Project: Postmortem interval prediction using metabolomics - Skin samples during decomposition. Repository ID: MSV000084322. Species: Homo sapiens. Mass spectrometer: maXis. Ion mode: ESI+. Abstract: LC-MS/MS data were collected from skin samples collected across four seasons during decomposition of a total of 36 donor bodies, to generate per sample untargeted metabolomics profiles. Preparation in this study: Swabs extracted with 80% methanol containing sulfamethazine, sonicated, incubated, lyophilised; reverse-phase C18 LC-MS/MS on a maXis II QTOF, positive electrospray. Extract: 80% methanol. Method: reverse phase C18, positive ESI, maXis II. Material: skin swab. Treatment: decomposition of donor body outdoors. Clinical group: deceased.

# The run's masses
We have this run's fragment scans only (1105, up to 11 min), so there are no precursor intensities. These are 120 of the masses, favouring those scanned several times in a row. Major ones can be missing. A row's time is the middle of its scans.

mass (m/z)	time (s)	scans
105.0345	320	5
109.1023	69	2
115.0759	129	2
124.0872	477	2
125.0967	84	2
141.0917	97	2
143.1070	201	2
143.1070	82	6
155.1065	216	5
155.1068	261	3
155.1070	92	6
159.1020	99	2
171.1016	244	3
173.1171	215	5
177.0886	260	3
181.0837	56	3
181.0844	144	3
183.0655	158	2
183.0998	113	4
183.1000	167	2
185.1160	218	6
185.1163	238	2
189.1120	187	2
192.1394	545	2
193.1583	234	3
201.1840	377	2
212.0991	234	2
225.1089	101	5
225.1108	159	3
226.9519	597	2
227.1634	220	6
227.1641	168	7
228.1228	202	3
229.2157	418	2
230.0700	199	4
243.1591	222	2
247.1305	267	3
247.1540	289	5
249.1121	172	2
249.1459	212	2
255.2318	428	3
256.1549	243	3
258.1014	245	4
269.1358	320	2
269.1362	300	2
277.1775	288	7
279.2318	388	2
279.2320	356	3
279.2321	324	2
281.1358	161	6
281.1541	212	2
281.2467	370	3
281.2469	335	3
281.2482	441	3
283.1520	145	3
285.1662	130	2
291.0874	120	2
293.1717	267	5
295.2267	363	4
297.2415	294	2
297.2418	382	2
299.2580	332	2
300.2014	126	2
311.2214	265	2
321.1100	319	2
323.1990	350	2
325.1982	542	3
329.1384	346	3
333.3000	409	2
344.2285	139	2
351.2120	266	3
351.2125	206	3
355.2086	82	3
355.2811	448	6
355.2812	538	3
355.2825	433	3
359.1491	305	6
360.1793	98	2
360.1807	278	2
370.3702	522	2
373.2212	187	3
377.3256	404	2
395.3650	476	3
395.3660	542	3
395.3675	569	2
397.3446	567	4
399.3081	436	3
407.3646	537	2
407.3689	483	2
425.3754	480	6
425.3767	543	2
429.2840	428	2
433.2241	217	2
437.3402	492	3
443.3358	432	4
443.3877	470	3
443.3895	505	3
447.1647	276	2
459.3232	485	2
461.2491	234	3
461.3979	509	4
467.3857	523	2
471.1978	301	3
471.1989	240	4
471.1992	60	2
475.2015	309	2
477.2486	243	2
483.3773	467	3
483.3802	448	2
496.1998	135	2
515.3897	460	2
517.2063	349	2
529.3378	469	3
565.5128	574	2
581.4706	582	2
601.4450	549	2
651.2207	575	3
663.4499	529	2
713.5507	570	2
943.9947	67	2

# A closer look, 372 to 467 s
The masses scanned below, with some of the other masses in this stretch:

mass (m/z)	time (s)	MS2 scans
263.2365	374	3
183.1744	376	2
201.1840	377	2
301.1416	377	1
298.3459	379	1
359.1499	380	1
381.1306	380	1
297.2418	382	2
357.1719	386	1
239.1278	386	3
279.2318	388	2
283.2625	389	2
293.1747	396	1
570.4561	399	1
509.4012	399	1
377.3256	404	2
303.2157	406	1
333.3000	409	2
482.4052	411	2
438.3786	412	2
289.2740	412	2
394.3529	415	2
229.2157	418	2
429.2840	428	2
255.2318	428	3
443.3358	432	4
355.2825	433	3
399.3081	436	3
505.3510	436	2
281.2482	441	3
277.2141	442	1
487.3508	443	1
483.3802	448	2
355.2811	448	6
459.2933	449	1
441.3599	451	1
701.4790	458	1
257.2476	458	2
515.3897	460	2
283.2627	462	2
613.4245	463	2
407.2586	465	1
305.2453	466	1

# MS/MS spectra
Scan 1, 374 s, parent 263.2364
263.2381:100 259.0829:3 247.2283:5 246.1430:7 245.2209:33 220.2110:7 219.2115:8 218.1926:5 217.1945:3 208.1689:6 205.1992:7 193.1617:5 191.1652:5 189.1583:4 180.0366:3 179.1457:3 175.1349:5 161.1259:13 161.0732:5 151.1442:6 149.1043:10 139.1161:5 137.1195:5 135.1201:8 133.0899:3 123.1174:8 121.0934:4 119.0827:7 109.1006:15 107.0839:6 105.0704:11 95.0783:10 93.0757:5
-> Mass differences fit C2H6O to 217.1945. Best ion formula, uncertain: C18H31O+.

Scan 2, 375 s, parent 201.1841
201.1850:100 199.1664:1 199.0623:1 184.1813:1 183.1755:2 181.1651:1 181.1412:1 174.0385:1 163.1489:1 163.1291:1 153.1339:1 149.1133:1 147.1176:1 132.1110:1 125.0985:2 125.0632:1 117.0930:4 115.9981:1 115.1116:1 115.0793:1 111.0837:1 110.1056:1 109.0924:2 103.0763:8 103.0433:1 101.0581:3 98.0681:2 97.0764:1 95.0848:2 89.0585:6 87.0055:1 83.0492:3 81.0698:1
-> Mass differences fit H2O to 183.1755. Composition C12H25O2+; not identified further.

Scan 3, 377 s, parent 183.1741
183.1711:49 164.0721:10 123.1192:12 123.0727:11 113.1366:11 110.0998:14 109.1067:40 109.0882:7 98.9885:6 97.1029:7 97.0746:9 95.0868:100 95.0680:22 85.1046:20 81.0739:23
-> Ion C12H23O+, likely [M+H]+ of C12H22O; structure open.

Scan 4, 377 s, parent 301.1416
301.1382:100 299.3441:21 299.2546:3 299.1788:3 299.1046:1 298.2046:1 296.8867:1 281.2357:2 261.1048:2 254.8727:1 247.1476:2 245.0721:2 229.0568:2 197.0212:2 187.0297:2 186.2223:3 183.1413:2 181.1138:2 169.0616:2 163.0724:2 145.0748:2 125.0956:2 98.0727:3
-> Best ion formula, uncertain: C16H22NaO4+. Another ion of the same compound would help confirm this.

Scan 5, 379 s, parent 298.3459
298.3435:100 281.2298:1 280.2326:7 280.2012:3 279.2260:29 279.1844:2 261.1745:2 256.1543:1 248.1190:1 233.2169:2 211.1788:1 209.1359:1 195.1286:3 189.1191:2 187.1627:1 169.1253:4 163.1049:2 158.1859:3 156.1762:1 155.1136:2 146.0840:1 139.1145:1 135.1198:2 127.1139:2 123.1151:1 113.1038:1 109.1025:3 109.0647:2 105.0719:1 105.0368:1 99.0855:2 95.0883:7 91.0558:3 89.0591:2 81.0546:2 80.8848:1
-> Best ion formula, uncertain: C20H44N+.

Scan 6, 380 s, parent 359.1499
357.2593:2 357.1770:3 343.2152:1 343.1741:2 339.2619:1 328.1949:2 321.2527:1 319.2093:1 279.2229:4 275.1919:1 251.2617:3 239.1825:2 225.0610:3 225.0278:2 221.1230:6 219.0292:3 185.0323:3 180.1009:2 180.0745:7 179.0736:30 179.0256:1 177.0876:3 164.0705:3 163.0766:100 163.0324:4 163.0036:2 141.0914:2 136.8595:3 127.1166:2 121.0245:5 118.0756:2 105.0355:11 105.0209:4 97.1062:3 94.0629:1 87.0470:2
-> Ion C20H23O6+, likely [M+H]+ of C20H22O6; structure open. A better scan would help confirm this.

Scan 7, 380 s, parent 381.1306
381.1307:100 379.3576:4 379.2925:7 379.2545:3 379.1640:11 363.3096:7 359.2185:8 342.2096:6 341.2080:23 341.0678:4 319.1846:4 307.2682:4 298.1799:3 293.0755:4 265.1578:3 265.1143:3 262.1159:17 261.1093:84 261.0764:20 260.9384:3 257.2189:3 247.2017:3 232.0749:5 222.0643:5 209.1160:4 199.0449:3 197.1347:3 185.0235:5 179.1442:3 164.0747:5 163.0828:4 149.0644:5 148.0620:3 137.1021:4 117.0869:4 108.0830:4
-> Appears at about the same time as scan 6, and the two masses fit one molecule, C20H22O6, as [M+H]+ there and [M+Na]+ here. So this ion is probably C20H22NaO6+.

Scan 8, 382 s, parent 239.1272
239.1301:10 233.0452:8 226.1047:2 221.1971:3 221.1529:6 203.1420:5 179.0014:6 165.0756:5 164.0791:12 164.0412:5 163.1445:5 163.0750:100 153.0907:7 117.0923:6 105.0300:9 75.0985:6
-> Ion C13H19O4+, likely [M+H]+ of C13H18O4; structure open. Likely class: Benzene and substituted derivatives. A better scan would help confirm this.
Ranked candidates for C13H18O4 [M+H]+: 0.17 1-(2-hydroxypropoxy)propan-2-yl benzoate, CC(O)COCC(C)OC(=O)c1ccccc1; 0.08 1-(1-hydroxypropan-2-yloxy)propan-2-yl benzoate, CC(CO)OCC(C)OC(=O)c1ccccc1; 0.08 2-(2-hydroxypropoxy)propyl benzoate, CC(O)COC(C)COC(=O)c1ccccc1; 0.05 3-(3-hydroxypropoxy)propyl benzoate, O=C(OCCCOCCCO)c1ccccc1; 0.04 2-(1-hydroxypropan-2-yloxy)propyl benzoate, CC(CO)OC(C)COC(=O)c1ccccc1; 0.58 not listed

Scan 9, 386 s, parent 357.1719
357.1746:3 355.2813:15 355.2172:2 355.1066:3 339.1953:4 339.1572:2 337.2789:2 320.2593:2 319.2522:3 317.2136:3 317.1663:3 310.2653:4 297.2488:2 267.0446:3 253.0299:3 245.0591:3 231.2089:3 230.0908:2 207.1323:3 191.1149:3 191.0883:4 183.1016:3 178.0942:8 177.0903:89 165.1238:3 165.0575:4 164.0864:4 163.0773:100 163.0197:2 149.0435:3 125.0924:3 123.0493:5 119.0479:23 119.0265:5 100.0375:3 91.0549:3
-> Composition C21H25O5+; not identified further. A better scan would help confirm this. Much of the strong signal is not assigned to this ion.

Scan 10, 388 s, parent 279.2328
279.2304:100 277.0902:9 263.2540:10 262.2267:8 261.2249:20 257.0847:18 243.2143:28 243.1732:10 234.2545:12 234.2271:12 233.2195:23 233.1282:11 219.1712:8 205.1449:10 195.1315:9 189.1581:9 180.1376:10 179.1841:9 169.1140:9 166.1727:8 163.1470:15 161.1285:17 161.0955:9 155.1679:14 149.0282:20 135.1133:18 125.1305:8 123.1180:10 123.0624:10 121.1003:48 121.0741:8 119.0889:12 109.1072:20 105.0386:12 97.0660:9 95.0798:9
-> Mass differences fit H2O to 261.2249, 2 H2O to 243.2143. Composition C18H31O2+; not identified further. A better scan would help confirm this.

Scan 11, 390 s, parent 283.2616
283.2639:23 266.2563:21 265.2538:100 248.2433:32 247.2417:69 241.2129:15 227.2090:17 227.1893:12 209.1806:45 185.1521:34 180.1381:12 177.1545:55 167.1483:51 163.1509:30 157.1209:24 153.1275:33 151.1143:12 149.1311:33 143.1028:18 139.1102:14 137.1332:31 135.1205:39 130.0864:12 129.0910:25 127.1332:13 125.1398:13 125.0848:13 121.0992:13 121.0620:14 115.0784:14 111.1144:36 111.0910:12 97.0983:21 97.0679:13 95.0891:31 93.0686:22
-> Mass differences fit H2O to 265.2538, 2 H2O to 247.2417. Composition C18H35O2+; not identified further. Much of the strong signal is not assigned to this ion.

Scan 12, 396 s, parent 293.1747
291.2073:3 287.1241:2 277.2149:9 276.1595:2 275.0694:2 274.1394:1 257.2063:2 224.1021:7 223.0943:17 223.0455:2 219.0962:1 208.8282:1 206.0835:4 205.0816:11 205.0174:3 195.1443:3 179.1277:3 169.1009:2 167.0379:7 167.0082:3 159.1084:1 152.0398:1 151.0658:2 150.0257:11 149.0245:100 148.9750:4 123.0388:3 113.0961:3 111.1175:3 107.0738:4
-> Tentative formulas, best first: C17H25O4+ 0.42.

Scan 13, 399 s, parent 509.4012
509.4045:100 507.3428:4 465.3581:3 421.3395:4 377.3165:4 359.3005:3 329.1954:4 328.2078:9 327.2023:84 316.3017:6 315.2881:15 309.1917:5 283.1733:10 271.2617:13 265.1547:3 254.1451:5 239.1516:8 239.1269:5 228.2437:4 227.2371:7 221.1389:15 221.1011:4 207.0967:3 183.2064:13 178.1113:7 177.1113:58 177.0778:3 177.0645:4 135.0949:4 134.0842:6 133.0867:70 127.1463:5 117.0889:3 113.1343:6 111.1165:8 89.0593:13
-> Best ion formula, uncertain: C27H57O8+. A better scan would help confirm this.

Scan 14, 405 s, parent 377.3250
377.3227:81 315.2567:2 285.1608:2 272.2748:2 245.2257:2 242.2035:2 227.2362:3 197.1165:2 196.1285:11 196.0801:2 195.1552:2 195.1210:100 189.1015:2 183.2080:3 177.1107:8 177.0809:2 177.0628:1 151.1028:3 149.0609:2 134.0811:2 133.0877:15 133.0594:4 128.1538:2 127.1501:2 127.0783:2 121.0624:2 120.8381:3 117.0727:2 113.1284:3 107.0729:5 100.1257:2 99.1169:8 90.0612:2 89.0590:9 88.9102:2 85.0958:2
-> Ion C21H45O5+, likely [M+H]+ of C21H44O5; structure open. A better scan would help confirm this.
Ranked candidates for C21H44O5 [M+H]+: 0.31 2-[2-[2-(2-tridecoxyethoxy)ethoxy]ethoxy]ethanol, CCCCCCCCCCCCCOCCOCCOCCOCCO; 0.03 1-[2-[2-[2-(2-hexoxyethoxy)ethoxy]ethoxy]ethoxy]heptane, CCCCCCCOCCOCCOCCOCCOCCCCCC; 0.03 2-[2-[2-(2-tridecan-6-yloxyethoxy)ethoxy]ethoxy]ethanol, CCCCCCCC(CCCCC)OCCOCCOCCOCCO; 0.03 1-[2-[2-[2-(2-pentoxyethoxy)ethoxy]ethoxy]ethoxy]octane, CCCCCCCCOCCOCCOCCOCCOCCCCC; 0.03 2-[2-[2-(2-tridecan-7-yloxyethoxy)ethoxy]ethoxy]ethanol, CCCCCCC(CCCCCC)OCCOCCOCCOCCO; 0.57 not listed

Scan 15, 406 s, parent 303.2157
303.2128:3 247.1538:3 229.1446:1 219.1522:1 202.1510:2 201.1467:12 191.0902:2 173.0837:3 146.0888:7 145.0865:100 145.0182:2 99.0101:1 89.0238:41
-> [M+H]+ of C16H30O5, probably dibutyl 2-butoxybutanedioate, CCCCOC(=O)CC(OCCCC)C(=O)OCCCC.
Ranked candidates for C16H30O5 [M+H]+: 0.72 dibutyl 2-butoxybutanedioate, CCCCOC(=O)CC(OCCCC)C(=O)OCCCC; 0.03 bis(2-methylpropyl) 2-(2-methylpropoxy)butanedioate, CC(C)COC(=O)CC(OCC(C)C)C(=O)OCC(C)C; 0.25 not listed

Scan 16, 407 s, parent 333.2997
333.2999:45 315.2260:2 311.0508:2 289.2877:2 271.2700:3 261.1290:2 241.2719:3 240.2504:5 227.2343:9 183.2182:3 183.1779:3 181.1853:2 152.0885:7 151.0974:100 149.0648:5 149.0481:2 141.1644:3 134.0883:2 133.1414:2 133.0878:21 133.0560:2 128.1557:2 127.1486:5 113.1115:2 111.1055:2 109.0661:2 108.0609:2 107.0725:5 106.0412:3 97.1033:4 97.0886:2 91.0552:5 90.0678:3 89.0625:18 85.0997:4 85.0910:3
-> Ion C19H41O4+, likely [M+H]+ of C19H40O4; structure open. A better scan would help confirm this.
Ranked candidates for C19H40O4 [M+H]+: 0.35 2-[2-(2-tridecoxyethoxy)ethoxy]ethanol, CCCCCCCCCCCCCOCCOCCOCCO; 0.04 2-[2-[2-(2-pentyloctoxy)ethoxy]ethoxy]ethanol, CCCCCCC(CCCCC)COCCOCCOCCO; 0.61 not listed

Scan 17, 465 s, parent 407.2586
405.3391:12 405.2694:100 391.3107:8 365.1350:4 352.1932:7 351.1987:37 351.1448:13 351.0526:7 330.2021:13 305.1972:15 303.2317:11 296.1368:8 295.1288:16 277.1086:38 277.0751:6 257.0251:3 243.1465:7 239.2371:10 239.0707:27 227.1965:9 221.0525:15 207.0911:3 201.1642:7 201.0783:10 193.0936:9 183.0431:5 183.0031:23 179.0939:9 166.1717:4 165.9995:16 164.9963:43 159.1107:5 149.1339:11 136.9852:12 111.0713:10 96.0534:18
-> Mass differences fit C4H8 to 351.1987. Low-mass fragments fit 149.1339 C11H17+.

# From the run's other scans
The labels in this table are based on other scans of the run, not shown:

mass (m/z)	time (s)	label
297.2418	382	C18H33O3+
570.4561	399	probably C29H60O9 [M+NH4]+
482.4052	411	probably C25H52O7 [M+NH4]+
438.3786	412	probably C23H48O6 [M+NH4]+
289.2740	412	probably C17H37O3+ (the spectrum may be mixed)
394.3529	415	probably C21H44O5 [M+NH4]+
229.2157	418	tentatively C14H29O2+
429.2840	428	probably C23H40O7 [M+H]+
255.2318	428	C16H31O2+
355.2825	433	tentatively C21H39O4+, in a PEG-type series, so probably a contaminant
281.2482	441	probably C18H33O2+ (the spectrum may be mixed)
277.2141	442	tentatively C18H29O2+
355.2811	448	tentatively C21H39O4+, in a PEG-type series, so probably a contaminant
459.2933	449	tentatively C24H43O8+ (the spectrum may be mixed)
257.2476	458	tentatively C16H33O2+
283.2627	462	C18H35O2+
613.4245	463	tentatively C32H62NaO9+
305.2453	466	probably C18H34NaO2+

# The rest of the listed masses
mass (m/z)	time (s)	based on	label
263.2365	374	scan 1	tentatively C18H31O+
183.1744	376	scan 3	probably C12H22O [M+H]+
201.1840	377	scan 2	probably C12H25O2+
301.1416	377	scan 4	tentatively C16H22NaO4+
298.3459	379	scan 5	tentatively C20H44N+
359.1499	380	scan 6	probably C20H22O6 [M+H]+
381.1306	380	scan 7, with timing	probably [M+Na]+ of the molecule that gives 359.1499 (C20H22O6)
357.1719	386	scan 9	probably C21H25O5+ (the spectrum may be mixed)
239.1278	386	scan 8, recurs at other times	probably C13H18O4 [M+H]+ (perhaps background, or a peak's tail)
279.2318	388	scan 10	probably C18H31O2+
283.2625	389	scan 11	probably C18H35O2+ (the spectrum may be mixed)
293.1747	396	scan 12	not assigned
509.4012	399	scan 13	tentatively C27H57O8+
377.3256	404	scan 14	probably C21H44O5 [M+H]+
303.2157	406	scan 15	likely dibutyl 2-butoxybutanedioate, C16H30O5 [M+H]+, usually a lab contaminant
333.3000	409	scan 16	probably C19H40O4 [M+H]+
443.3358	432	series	likely an ethoxylated polymer, in a series with steps of C2H4O
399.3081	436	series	likely an ethoxylated polymer, in a series with steps of C2H4O
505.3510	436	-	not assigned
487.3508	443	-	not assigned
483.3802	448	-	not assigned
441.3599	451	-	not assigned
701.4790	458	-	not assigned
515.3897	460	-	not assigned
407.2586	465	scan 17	not assigned

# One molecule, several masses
- At 380 s, 2 masses probably come from one molecule, C20H22O6: 359.1499 [M+H]+ and 381.1306 [M+Na]+.